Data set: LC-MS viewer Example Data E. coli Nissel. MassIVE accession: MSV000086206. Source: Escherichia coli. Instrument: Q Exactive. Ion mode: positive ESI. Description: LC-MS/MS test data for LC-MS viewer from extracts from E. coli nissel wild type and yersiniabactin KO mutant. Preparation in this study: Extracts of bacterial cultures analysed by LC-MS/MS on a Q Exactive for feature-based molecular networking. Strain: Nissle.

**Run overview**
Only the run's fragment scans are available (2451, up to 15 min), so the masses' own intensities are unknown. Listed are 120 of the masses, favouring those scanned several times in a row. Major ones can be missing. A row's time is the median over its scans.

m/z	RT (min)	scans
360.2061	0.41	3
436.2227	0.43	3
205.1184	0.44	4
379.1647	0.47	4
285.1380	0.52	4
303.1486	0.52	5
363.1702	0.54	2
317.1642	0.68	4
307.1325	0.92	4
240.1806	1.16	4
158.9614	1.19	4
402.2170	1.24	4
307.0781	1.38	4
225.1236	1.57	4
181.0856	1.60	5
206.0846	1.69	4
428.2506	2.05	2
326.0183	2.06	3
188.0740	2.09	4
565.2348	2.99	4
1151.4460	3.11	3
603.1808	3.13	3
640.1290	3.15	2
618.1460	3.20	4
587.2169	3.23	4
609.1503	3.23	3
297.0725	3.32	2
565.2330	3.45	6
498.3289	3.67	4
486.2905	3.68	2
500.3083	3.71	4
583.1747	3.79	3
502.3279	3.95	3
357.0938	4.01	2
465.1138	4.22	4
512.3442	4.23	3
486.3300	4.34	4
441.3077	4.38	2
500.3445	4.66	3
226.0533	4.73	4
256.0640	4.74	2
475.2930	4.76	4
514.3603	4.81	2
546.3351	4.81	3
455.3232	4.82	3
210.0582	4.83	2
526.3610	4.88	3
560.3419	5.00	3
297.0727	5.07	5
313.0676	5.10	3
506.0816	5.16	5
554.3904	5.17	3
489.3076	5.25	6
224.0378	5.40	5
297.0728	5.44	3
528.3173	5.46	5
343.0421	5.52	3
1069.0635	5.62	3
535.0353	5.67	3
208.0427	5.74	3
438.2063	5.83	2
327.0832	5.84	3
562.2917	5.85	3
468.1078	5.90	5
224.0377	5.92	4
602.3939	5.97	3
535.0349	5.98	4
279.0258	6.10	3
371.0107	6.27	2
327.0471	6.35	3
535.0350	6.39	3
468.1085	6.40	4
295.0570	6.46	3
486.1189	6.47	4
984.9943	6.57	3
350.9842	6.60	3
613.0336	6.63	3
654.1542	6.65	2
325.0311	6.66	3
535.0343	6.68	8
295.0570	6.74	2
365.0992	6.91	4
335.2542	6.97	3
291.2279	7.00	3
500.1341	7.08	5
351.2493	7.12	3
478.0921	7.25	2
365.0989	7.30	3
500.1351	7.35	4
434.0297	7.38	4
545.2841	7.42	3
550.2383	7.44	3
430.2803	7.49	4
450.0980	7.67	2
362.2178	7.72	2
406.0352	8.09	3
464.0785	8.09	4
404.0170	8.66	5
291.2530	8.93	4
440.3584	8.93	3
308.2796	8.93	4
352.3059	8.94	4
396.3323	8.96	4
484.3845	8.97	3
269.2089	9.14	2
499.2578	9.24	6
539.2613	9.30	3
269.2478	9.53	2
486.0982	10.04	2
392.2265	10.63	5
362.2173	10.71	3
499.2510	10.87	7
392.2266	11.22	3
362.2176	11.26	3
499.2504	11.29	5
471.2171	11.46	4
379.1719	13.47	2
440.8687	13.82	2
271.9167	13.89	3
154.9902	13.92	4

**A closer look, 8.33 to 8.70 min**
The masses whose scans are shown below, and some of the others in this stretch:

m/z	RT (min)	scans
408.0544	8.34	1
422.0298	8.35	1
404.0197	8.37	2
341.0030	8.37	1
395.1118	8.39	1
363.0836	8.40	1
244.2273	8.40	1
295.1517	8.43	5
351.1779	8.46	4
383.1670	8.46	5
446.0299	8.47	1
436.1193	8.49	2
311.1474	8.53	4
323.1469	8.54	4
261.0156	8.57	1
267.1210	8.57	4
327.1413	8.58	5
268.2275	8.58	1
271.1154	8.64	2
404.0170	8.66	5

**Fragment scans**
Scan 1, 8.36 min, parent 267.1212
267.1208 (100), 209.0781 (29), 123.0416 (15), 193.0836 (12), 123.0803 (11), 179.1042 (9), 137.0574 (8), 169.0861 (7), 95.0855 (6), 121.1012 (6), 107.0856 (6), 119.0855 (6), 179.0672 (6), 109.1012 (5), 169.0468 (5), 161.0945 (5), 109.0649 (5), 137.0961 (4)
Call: C12H20NaO5+; most likely C12H20O5 as [M+Na]+. No structure assigned. Confidence 0.84.
Fragment ions:
  m/z 95.0855 C7H11+
  m/z 107.0856 C8H11+
  m/z 109.0649 C7H9O+
  m/z 109.1012 C8H13+
  m/z 119.0855 C9H11+
  m/z 121.1012 C9H13+
  m/z 123.0416 C5H8NaO2+
  m/z 123.0803 C8H11O+
  m/z 137.0574 C6H10NaO2+
  m/z 137.0961 C9H13O+
  m/z 161.0945 C9H14NaO+
  m/z 169.0468 C6H10NaO4+ (C6H10O lost)
  m/z 169.0861 C9H13O3+ (C3H7NaO2 lost)
  m/z 179.0672 C8H12NaO3+ (C4H8O2 lost)
  m/z 179.1042 C9H16NaO2+ (C3H4O3 lost)
  m/z 193.0836 C9H14NaO3+ (C3H6O2 lost)
  m/z 209.0781 C9H14NaO4+ (C3H6O lost)
  m/z 267.1208 precursor

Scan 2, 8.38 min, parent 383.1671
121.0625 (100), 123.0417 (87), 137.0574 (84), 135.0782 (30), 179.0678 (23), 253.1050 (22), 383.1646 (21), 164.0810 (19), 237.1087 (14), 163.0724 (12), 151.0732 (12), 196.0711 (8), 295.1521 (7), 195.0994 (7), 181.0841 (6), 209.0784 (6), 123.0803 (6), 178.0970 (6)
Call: C17H28NaO8+; most likely C17H28O8 as [M+Na]+. No structure assigned. Confidence 0.82.
Fragment ions:
  m/z 121.0625 C6H10NaO+
  m/z 123.0417 C5H8NaO2+
  m/z 123.0803 C8H11O+
  m/z 135.0782 C7H12NaO+
  m/z 137.0574 C6H10NaO2+
  m/z 151.0732 C7H12NaO2+
  m/z 163.0724 C8H12NaO2+
  m/z 179.0678 C8H12NaO3+
  m/z 181.0841 C8H14NaO3+
  m/z 195.0994 C9H16NaO3+
  m/z 209.0784 C9H14NaO4+
  m/z 237.1087 C11H18NaO4+
  m/z 253.1050 C11H18NaO5+
  m/z 295.1521 C14H24NaO5+ (C3H4O3 lost)
  m/z 383.1646 precursor

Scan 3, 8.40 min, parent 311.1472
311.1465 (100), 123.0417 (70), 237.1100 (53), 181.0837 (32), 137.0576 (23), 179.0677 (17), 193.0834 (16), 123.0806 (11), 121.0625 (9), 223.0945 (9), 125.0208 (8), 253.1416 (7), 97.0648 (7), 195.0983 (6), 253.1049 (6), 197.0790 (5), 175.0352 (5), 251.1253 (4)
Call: C14H24NaO6+; most likely C14H24O6 as [M+Na]+. No structure assigned. Confidence 0.86.
Fragment ions:
  m/z 97.0648 C6H9O+
  m/z 121.0625 C6H10NaO+
  m/z 123.0417 C5H8NaO2+
  m/z 123.0806 C8H11O+
  m/z 125.0208 C4H6NaO3+
  m/z 137.0576 C6H10NaO2+
  m/z 179.0677 C8H12NaO3+
  m/z 181.0837 C8H14NaO3+
  m/z 193.0834 C9H14NaO3+
  m/z 195.0983 C9H16NaO3+
  m/z 197.0790 C8H14NaO4+
  m/z 223.0945 C10H16NaO4+ (C4H8O2 lost)
  m/z 237.1100 C11H18NaO4+ (C3H6O2 lost)
  m/z 251.1253 C12H20NaO4+ (C2H4O2 lost)
  m/z 253.1049 C11H18NaO5+ (C3H6O lost)
  m/z 253.1416 C12H22NaO4+ (C2H2O2 lost)
  m/z 311.1465 precursor

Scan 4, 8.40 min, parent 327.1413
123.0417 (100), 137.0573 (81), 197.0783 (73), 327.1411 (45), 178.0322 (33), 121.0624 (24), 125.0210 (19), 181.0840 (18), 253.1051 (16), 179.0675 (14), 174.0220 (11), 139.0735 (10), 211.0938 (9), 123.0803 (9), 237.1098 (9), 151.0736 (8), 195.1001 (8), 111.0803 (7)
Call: C14H24NaO7+; most likely C14H24O7 as [M+Na]+. No structure assigned. Confidence 0.85.
Fragment ions:
  m/z 111.0803 C7H11O+
  m/z 121.0624 C6H10NaO+
  m/z 123.0417 C5H8NaO2+
  m/z 123.0803 C8H11O+
  m/z 125.0210 C4H6NaO3+
  m/z 137.0573 C6H10NaO2+
  m/z 139.0735 C6H12NaO2+
  m/z 151.0736 C7H12NaO2+
  m/z 179.0675 C8H12NaO3+
  m/z 181.0840 C8H14NaO3+
  m/z 195.1001 C9H16NaO3+
  m/z 197.0783 C8H14NaO4+
  m/z 211.0938 C9H16NaO4+
  m/z 237.1098 C11H18NaO4+ (C3H6O3 lost)
  m/z 253.1051 C11H18NaO5+ (C3H6O2 lost)
  m/z 327.1411 precursor

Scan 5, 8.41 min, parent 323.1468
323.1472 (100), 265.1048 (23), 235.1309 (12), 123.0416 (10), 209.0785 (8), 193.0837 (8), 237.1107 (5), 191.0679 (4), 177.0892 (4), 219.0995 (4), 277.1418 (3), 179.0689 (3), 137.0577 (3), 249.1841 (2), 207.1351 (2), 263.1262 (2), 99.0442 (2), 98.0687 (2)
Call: C15H24NaO6+; most likely C15H24O6 as [M+Na]+. No structure assigned. Confidence 0.87.
Fragment ions:
  m/z 99.0442 C5H7O2+
  m/z 123.0416 C5H8NaO2+
  m/z 137.0577 C6H10NaO2+
  m/z 177.0892 C9H14NaO2+
  m/z 179.0689 C8H12NaO3+
  m/z 191.0679 C9H12NaO3+
  m/z 193.0837 C9H14NaO3+
  m/z 207.1351 C11H20NaO2+
  m/z 209.0785 C9H14NaO4+
  m/z 219.0995 C11H16NaO3+
  m/z 235.1309 C12H20NaO3+ (C3H4O3 lost)
  m/z 237.1107 C11H18NaO4+ (C4H6O2 lost)
  m/z 263.1262 C13H20NaO4+ (C2H4O2 lost)
  m/z 265.1048 C12H18NaO5+ (C3H6O lost)
  m/z 277.1418 C14H22NaO4+ (CH2O2 lost)
  m/z 323.1472 precursor

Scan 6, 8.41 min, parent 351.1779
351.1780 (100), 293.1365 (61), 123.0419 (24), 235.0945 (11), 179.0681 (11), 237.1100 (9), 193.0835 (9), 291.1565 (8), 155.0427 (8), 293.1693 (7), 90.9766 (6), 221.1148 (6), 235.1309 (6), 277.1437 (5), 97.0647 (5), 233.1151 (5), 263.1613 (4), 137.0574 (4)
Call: C17H28NaO6+; most likely C17H28O6 as [M+Na]+. No structure assigned. Confidence 0.84.
Fragment ions:
  m/z 97.0647 C6H9O+
  m/z 123.0419 C5H8NaO2+
  m/z 137.0574 C6H10NaO2+
  m/z 179.0681 C8H12NaO3+
  m/z 193.0835 C9H14NaO3+
  m/z 221.1148 C11H18NaO3+
  m/z 233.1151 C12H18NaO3+
  m/z 235.0945 C11H16NaO4+
  m/z 235.1309 C12H20NaO3+
  m/z 237.1100 C11H18NaO4+
  m/z 263.1613 C14H24NaO3+ (C3H4O3 lost)
  m/z 277.1437 C16H21O4+
  m/z 291.1565 C15H24NaO4+ (C2H4O2 lost)
  m/z 293.1365 C14H22NaO5+ (C3H6O lost)
  m/z 351.1780 precursor

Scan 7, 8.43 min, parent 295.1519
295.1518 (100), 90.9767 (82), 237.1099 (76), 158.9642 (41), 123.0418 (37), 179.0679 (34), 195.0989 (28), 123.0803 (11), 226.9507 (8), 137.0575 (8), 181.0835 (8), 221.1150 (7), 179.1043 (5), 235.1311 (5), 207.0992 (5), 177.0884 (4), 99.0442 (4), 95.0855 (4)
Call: Tentative composition C14H24NaO5+. Confidence 0.58.
Fragment ions:
  m/z 95.0855 C7H11+
  m/z 99.0442 C5H7O2+
  m/z 123.0418 C5H8NaO2+
  m/z 123.0803 C8H11O+
  m/z 137.0575 C6H10NaO2+
  m/z 177.0884 C9H14NaO2+
  m/z 179.0679 C8H12NaO3+
  m/z 179.1043 C9H16NaO2+
  m/z 181.0835 C8H14NaO3+
  m/z 195.0989 C9H16NaO3+
  m/z 207.0992 C10H16NaO3+ (C4H8O2 lost)
  m/z 221.1150 C11H18NaO3+ (C3H6O2 lost)
  m/z 235.1311 C12H20NaO3+ (C2H4O2 lost)
  m/z 237.1099 C11H18NaO4+ (C3H6O lost)
  m/z 295.1518 precursor

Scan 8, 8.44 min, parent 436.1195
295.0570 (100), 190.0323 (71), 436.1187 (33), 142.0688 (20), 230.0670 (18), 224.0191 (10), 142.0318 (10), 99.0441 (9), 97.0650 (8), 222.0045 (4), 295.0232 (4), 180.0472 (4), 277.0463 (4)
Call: C20H26N3O2S3+; most likely C20H25N3O2S3 as [M+H]+. No structure assigned. Confidence 0.72.
Fragment ions:
  m/z 97.0650 C6H9O+
  m/z 99.0441 C5H7O2+
  m/z 142.0318 C6H8NOS+
  m/z 142.0688 C7H12NS+
  m/z 180.0472 C9H10NOS+
  m/z 190.0323 C10H8NOS+
  m/z 222.0045 C10H8NOS2+
  m/z 224.0191 C10H10NOS2+
  m/z 230.0670 C10H16NOS2+
  m/z 277.0463 C13H13N2OS2+
  m/z 295.0232 C17H11OS2+
  m/z 295.0570 C13H15N2O2S2+
  m/z 436.1187 precursor
Possible structures for C20H25N3O2S3 [M+H]+ (probability):
  C=CC1(C)CSC(CC(O)C2CSC(C3CSC(c4ccccc4O)=N3)N2)=N1 (in silico): 0.13
  C=C1CSC(C(C)(C)C(O)C2CSC(C3CSC(c4ccccc4O)=N3)N2)=N1 (in silico): 0.05
  none of these: 0.82

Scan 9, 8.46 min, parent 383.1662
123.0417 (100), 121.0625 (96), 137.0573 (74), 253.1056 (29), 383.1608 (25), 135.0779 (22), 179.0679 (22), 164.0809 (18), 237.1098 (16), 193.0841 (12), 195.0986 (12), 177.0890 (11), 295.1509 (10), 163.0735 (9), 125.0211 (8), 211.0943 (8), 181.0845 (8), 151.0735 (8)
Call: C17H28NaO8+; most likely C17H28O8 as [M+Na]+. No structure assigned. Confidence 0.82.
Fragment ions:
  m/z 121.0625 C6H10NaO+
  m/z 123.0417 C5H8NaO2+
  m/z 125.0211 C4H6NaO3+
  m/z 135.0779 C7H12NaO+
  m/z 137.0573 C6H10NaO2+
  m/z 151.0735 C7H12NaO2+
  m/z 163.0735 C8H12NaO2+
  m/z 177.0890 C9H14NaO2+
  m/z 179.0679 C8H12NaO3+
  m/z 181.0845 C8H14NaO3+
  m/z 193.0841 C9H14NaO3+
  m/z 195.0986 C9H16NaO3+
  m/z 211.0943 C9H16NaO4+
  m/z 237.1098 C11H18NaO4+
  m/z 253.1056 C11H18NaO5+
  m/z 295.1509 C14H24NaO5+ (C3H4O3 lost)

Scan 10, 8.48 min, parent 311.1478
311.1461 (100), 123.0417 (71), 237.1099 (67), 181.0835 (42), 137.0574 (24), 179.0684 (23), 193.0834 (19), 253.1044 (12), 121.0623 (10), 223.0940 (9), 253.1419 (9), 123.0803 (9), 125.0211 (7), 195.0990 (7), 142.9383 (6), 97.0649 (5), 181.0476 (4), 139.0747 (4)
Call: C14H24NaO6+; most likely C14H24O6 as [M+Na]+. No structure assigned. Confidence 0.86.
Fragment ions:
  m/z 97.0649 C6H9O+
  m/z 121.0623 C6H10NaO+
  m/z 123.0417 C5H8NaO2+
  m/z 123.0803 C8H11O+
  m/z 125.0211 C4H6NaO3+
  m/z 137.0574 C6H10NaO2+
  m/z 139.0747 C8H11O2+
  m/z 179.0684 C8H12NaO3+
  m/z 181.0476 C7H10NaO4+
  m/z 181.0835 C8H14NaO3+
  m/z 193.0834 C9H14NaO3+
  m/z 195.0990 C9H16NaO3+
  m/z 223.0940 C10H16NaO4+ (C4H8O2 lost)
  m/z 237.1099 C11H18NaO4+ (C3H6O2 lost)
  m/z 253.1044 C11H18NaO5+ (C3H6O lost)
  m/z 253.1419 C12H22NaO4+ (C2H2O2 lost)
  m/z 311.1461 precursor

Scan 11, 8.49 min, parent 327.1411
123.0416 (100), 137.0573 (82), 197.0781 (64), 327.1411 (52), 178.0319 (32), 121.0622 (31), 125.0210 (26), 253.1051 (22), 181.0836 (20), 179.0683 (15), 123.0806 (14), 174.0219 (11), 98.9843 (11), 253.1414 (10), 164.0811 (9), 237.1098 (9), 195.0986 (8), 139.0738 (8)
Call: C14H24NaO7+; most likely C14H24O7 as [M+Na]+. No structure assigned. Confidence 0.85.
Fragment ions:
  m/z 121.0622 C6H10NaO+
  m/z 123.0416 C5H8NaO2+
  m/z 123.0806 C8H11O+
  m/z 125.0210 C4H6NaO3+
  m/z 137.0573 C6H10NaO2+
  m/z 139.0738 C6H12NaO2+
  m/z 179.0683 C8H12NaO3+
  m/z 181.0836 C8H14NaO3+
  m/z 195.0986 C9H16NaO3+
  m/z 197.0781 C8H14NaO4+
  m/z 237.1098 C11H18NaO4+ (C3H6O3 lost)
  m/z 253.1051 C11H18NaO5+ (C3H6O2 lost)
  m/z 253.1414 C12H22NaO4+ (C2H2O3 lost)
  m/z 327.1411 precursor

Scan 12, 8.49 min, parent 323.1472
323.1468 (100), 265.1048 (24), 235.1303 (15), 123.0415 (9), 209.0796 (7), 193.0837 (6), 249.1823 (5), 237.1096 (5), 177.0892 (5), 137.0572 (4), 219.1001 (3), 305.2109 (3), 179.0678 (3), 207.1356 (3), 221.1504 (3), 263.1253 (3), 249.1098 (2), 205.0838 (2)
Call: C15H24NaO6+; most likely C15H24O6 as [M+Na]+. No structure assigned. Confidence 0.86.
Fragment ions:
  m/z 123.0415 C5H8NaO2+
  m/z 137.0572 C6H10NaO2+
  m/z 177.0892 C9H14NaO2+
  m/z 179.0678 C8H12NaO3+
  m/z 193.0837 C9H14NaO3+
  m/z 205.0838 C10H14NaO3+
  m/z 207.1356 C11H20NaO2+
  m/z 209.0796 C9H14NaO4+
  m/z 219.1001 C11H16NaO3+
  m/z 221.1504 C12H22NaO2+
  m/z 235.1303 C12H20NaO3+ (C3H4O3 lost)
  m/z 237.1096 C11H18NaO4+ (C4H6O2 lost)
  m/z 249.1098 C12H18NaO4+ (C3H6O2 lost)
  m/z 263.1253 C13H20NaO4+ (C2H4O2 lost)
  m/z 265.1048 C12H18NaO5+ (C3H6O lost)
  m/z 323.1468 precursor

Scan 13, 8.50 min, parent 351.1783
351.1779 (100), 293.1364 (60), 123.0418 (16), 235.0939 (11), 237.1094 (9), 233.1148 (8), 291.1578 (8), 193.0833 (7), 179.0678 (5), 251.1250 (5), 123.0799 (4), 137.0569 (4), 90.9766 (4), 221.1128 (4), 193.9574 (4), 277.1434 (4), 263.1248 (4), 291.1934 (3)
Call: C17H28NaO6+; most likely C17H28O6 as [M+Na]+. No structure assigned. Confidence 0.85.
Fragment ions:
  m/z 123.0418 C5H8NaO2+
  m/z 123.0799 C8H11O+
  m/z 137.0569 C6H10NaO2+
  m/z 179.0678 C8H12NaO3+
  m/z 193.0833 C9H14NaO3+
  m/z 233.1148 C12H18NaO3+
  m/z 235.0939 C11H16NaO4+
  m/z 237.1094 C11H18NaO4+
  m/z 251.1250 C12H20NaO4+
  m/z 263.1248 C13H20NaO4+ (C4H8O2 lost)
  m/z 277.1434 C16H21O4+
  m/z 291.1578 C15H24NaO4+ (C2H4O2 lost)
  m/z 293.1364 C14H22NaO5+ (C3H6O lost)
  m/z 351.1779 precursor

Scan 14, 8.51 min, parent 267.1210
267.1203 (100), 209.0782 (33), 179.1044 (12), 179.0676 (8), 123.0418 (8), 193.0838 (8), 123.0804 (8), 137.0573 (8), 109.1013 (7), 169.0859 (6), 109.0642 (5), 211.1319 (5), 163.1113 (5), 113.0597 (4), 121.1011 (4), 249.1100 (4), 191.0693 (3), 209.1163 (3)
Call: C12H20NaO5+; most likely C12H20O5 as [M+Na]+. No structure assigned. A better scan would help confirm this. Confidence 0.79.
Fragment ions:
  m/z 109.0642 C7H9O+
  m/z 109.1013 C8H13+
  m/z 113.0597 C6H9O2+
  m/z 121.1011 C9H13+
  m/z 123.0418 C5H8NaO2+
  m/z 123.0804 C8H11O+
  m/z 137.0573 C6H10NaO2+
  m/z 163.1113 C11H15O+
  m/z 169.0859 C9H13O3+ (C3H7NaO2 lost)
  m/z 179.0676 C8H12NaO3+ (C4H8O2 lost)
  m/z 179.1044 C9H16NaO2+ (C3H4O3 lost)
  m/z 193.0838 C9H14NaO3+ (C3H6O2 lost)
  m/z 209.0782 C9H14NaO4+ (C3H6O lost)
  m/z 209.1163 C12H17O3+
  m/z 249.1100 C12H18NaO4+ (H2O lost)
  m/z 267.1203 precursor

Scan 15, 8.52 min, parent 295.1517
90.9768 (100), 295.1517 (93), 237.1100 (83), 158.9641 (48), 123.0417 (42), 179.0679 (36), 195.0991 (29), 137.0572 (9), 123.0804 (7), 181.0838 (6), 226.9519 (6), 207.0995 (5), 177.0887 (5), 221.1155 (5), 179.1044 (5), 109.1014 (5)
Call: Tentative composition C14H24NaO5+. Confidence 0.58.
Fragment ions:
  m/z 109.1014 C8H13+
  m/z 123.0417 C5H8NaO2+
  m/z 123.0804 C8H11O+
  m/z 137.0572 C6H10NaO2+
  m/z 177.0887 C9H14NaO2+
  m/z 179.0679 C8H12NaO3+
  m/z 179.1044 C9H16NaO2+
  m/z 181.0838 C8H14NaO3+
  m/z 195.0991 C9H16NaO3+
  m/z 207.0995 C10H16NaO3+ (C4H8O2 lost)
  m/z 221.1155 C11H18NaO3+ (C3H6O2 lost)
  m/z 237.1100 C11H18NaO4+ (C3H6O lost)
  m/z 295.1517 precursor

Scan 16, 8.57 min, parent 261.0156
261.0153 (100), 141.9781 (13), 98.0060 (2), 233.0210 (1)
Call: C12H9N2OS2+; most likely C12H8N2OS2 as [M+H]+. No structure assigned. Confidence 0.91. Class: Azoles.
Fragment ions:
  m/z 98.0060 C4H4NS+
  m/z 141.9781 C5H4NS2+
  m/z 233.0210 C11H9N2S2+ (CO lost)
  m/z 261.0153 precursor
Possible structures for C12H8N2OS2 [M+H]+ (probability):
  4-[4-(1,3-thiazol-2-yl)-1,3-thiazol-2-yl]phenol, Oc1ccc(-c2nc(-c3nccs3)cs2)cc1: 0.04
  2-[4-(1,3-thiazol-2-yl)-1,3-thiazol-2-yl]phenol, Oc1ccccc1-c1nc(-c2nccs2)cs1: 0.04
  3-[4-(1,3-thiazol-2-yl)-1,3-thiazol-2-yl]phenol, Oc1cccc(-c2nc(-c3nccs3)cs2)c1: 0.04
  none of these: 0.88

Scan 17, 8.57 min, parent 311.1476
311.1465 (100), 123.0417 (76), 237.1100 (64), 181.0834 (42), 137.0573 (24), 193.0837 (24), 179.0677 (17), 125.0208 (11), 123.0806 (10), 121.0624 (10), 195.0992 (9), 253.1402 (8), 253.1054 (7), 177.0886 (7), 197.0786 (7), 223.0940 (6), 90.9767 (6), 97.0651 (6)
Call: C14H24NaO6+; most likely C14H24O6 as [M+Na]+. No structure assigned. Confidence 0.87.
Fragment ions:
  m/z 97.0651 C6H9O+
  m/z 121.0624 C6H10NaO+
  m/z 123.0417 C5H8NaO2+
  m/z 123.0806 C8H11O+
  m/z 125.0208 C4H6NaO3+
  m/z 137.0573 C6H10NaO2+
  m/z 177.0886 C9H14NaO2+
  m/z 179.0677 C8H12NaO3+
  m/z 181.0834 C8H14NaO3+
  m/z 193.0837 C9H14NaO3+
  m/z 195.0992 C9H16NaO3+
  m/z 197.0786 C8H14NaO4+
  m/z 223.0940 C10H16NaO4+ (C4H8O2 lost)
  m/z 237.1100 C11H18NaO4+ (C3H6O2 lost)
  m/z 253.1054 C11H18NaO5+ (C3H6O lost)
  m/z 253.1402 C12H22NaO4+ (C2H2O2 lost)
  m/z 311.1465 precursor

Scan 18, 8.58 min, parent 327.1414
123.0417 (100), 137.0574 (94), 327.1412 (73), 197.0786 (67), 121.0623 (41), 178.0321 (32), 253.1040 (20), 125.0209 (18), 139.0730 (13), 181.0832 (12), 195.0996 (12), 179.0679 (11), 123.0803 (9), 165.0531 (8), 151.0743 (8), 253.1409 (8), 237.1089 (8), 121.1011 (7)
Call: C14H24NaO7+; most likely C14H24O7 as [M+Na]+. No structure assigned. Confidence 0.86.
Fragment ions:
  m/z 121.0623 C6H10NaO+
  m/z 121.1011 C9H13+
  m/z 123.0417 C5H8NaO2+
  m/z 123.0803 C8H11O+
  m/z 125.0209 C4H6NaO3+
  m/z 137.0574 C6H10NaO2+
  m/z 139.0730 C6H12NaO2+
  m/z 165.0531 C7H10NaO3+
  m/z 179.0679 C8H12NaO3+
  m/z 181.0832 C8H14NaO3+
  m/z 195.0996 C9H16NaO3+
  m/z 197.0786 C8H14NaO4+
  m/z 237.1089 C11H18NaO4+ (C3H6O3 lost)
  m/z 253.1040 C11H18NaO5+ (C3H6O2 lost)
  m/z 253.1409 C12H22NaO4+ (C2H2O3 lost)
  m/z 327.1412 precursor

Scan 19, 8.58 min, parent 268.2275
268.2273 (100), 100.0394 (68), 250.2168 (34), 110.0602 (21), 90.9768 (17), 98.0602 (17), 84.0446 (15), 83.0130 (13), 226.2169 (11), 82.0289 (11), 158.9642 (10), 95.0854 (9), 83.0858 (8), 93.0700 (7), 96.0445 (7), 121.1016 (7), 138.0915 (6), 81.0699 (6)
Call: The ion is C16H30NO2+. Confidence 1.00.
Fragment ions:
  m/z 81.0699 C6H9+
  m/z 82.0289 C4H4NO+
  m/z 83.0130 C4H3O2+
  m/z 83.0858 C6H11+
  m/z 84.0446 C4H6NO+
  m/z 93.0700 C7H9+
  m/z 95.0854 C7H11+
  m/z 96.0445 C5H6NO+
  m/z 98.0602 C5H8NO+
  m/z 100.0394 C4H6NO2+
  m/z 110.0602 C6H8NO+
  m/z 121.1016 C9H13+
  m/z 138.0915 C8H12NO+
  m/z 226.2169 C14H28NO+ (C2H2O lost)
  m/z 250.2168 C16H28NO+ (H2O lost)
  m/z 268.2273 precursor

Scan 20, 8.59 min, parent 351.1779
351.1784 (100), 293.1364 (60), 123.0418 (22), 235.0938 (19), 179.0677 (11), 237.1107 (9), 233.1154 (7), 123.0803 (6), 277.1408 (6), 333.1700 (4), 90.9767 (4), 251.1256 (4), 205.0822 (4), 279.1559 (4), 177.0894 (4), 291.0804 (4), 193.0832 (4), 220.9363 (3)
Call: C17H28NaO6+; most likely C17H28O6 as [M+Na]+. No structure assigned. Confidence 0.85.
Fragment ions:
  m/z 123.0418 C5H8NaO2+
  m/z 123.0803 C8H11O+
  m/z 177.0894 C9H14NaO2+
  m/z 179.0677 C8H12NaO3+
  m/z 193.0832 C9H14NaO3+
  m/z 233.1154 C12H18NaO3+
  m/z 235.0938 C11H16NaO4+
  m/z 237.1107 C11H18NaO4+
  m/z 251.1256 C12H20NaO4+
  m/z 277.1408 C14H22NaO4+ (C3H6O2 lost)
  m/z 279.1559 C14H24NaO4+ (C3H4O2 lost)
  m/z 293.1364 C14H22NaO5+ (C3H6O lost)
  m/z 351.1784 precursor

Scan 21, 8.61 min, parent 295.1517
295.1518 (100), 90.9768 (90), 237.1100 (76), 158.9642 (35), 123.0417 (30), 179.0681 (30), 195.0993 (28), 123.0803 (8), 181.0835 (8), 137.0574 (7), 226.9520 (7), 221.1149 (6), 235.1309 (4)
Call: Tentative composition C14H24NaO5+. Confidence 0.58.
Fragment ions:
  m/z 123.0417 C5H8NaO2+
  m/z 123.0803 C8H11O+
  m/z 137.0574 C6H10NaO2+
  m/z 179.0681 C8H12NaO3+
  m/z 181.0835 C8H14NaO3+
  m/z 195.0993 C9H16NaO3+
  m/z 221.1149 C11H18NaO3+ (C3H6O2 lost)
  m/z 235.1309 C12H20NaO3+ (C2H4O2 lost)
  m/z 237.1100 C11H18NaO4+ (C3H6O lost)
  m/z 295.1518 precursor

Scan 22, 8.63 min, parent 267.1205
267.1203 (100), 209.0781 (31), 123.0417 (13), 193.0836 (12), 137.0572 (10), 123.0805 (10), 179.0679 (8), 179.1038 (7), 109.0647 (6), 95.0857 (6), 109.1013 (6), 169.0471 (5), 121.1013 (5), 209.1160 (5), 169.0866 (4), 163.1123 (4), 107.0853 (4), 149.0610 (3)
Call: Tentative composition C12H20NaO5+. Confidence 0.71.
Fragment ions:
  m/z 95.0857 C7H11+
  m/z 107.0853 C8H11+
  m/z 109.0647 C7H9O+
  m/z 109.1013 C8H13+
  m/z 121.1013 C9H13+
  m/z 123.0417 C5H8NaO2+
  m/z 123.0805 C8H11O+
  m/z 137.0572 C6H10NaO2+
  m/z 163.1123 C11H15O+
  m/z 169.0471 C6H10NaO4+ (C6H10O lost)
  m/z 169.0866 C9H13O3+ (C3H7NaO2 lost)
  m/z 179.0679 C8H12NaO3+ (C4H8O2 lost)
  m/z 179.1038 C9H16NaO2+ (C3H4O3 lost)
  m/z 193.0836 C9H14NaO3+ (C3H6O2 lost)
  m/z 209.0781 C9H14NaO4+ (C3H6O lost)
  m/z 209.1160 C10H18NaO3+ (C2H2O2 lost)
  m/z 267.1203 precursor

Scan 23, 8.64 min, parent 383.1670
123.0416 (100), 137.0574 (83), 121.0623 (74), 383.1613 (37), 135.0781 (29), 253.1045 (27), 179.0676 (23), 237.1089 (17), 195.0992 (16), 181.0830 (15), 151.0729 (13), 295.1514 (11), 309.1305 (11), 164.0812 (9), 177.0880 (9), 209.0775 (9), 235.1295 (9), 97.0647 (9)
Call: C17H28NaO8+; most likely C17H28O8 as [M+Na]+. No structure assigned. Confidence 0.83.
Fragment ions:
  m/z 97.0647 C6H9O+
  m/z 121.0623 C6H10NaO+
  m/z 123.0416 C5H8NaO2+
  m/z 135.0781 C7H12NaO+
  m/z 137.0574 C6H10NaO2+
  m/z 151.0729 C7H12NaO2+
  m/z 177.0880 C9H14NaO2+
  m/z 179.0676 C8H12NaO3+
  m/z 181.0830 C8H14NaO3+
  m/z 195.0992 C9H16NaO3+
  m/z 209.0775 C9H14NaO4+
  m/z 235.1295 C12H20NaO3+
  m/z 237.1089 C11H18NaO4+
  m/z 253.1045 C11H18NaO5+
  m/z 295.1514 C14H24NaO5+ (C3H4O3 lost)
  m/z 309.1305 C14H22NaO6+ (C3H6O2 lost)

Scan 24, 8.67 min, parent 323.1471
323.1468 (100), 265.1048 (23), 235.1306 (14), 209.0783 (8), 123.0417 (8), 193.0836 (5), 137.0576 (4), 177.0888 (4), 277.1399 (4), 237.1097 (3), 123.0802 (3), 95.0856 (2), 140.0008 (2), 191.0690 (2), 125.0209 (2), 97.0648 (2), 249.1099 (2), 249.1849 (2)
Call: C15H24NaO6+; most likely C15H24O6 as [M+Na]+. No structure assigned. Confidence 0.87.
Fragment ions:
  m/z 95.0856 C7H11+
  m/z 97.0648 C6H9O+
  m/z 123.0417 C5H8NaO2+
  m/z 123.0802 C8H11O+
  m/z 125.0209 C4H6NaO3+
  m/z 137.0576 C6H10NaO2+
  m/z 177.0888 C9H14NaO2+
  m/z 191.0690 C9H12NaO3+
  m/z 193.0836 C9H14NaO3+
  m/z 209.0783 C9H14NaO4+
  m/z 235.1306 C12H20NaO3+ (C3H4O3 lost)
  m/z 237.1097 C11H18NaO4+ (C4H6O2 lost)
  m/z 249.1099 C12H18NaO4+ (C3H6O2 lost)
  m/z 265.1048 C12H18NaO5+ (C3H6O lost)
  m/z 277.1399 C14H22NaO4+ (CH2O2 lost)
  m/z 323.1468 precursor

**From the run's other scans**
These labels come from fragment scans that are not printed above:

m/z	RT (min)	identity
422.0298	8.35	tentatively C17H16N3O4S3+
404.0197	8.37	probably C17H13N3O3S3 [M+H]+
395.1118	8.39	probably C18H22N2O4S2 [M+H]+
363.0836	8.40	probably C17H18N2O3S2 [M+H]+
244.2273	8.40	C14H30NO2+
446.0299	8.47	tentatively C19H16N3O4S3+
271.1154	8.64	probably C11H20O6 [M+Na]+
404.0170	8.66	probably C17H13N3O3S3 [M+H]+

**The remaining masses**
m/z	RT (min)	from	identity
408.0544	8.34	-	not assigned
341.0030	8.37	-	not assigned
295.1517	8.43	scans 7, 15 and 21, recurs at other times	tentatively C14H24NaO5+ (perhaps background, or a peak's tail)
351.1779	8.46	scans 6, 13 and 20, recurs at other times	probably C17H28O6 [M+Na]+ (perhaps background, or a peak's tail)
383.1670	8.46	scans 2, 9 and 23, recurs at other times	probably C17H28O8 [M+Na]+ (perhaps background, or a peak's tail)
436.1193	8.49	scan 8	probably C20H25N3O2S3 [M+H]+
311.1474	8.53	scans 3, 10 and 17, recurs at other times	probably C14H24O6 [M+Na]+ (perhaps background, or a peak's tail)
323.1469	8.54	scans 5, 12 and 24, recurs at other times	probably C15H24O6 [M+Na]+ (perhaps background, or a peak's tail)
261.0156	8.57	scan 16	probably C12H8N2OS2 [M+H]+
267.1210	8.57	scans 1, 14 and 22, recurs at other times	probably C12H20O5 [M+Na]+ (perhaps background, or a peak's tail)
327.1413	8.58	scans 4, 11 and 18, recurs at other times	probably C14H24O7 [M+Na]+ (perhaps background, or a peak's tail)
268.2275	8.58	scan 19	C16H30NO2+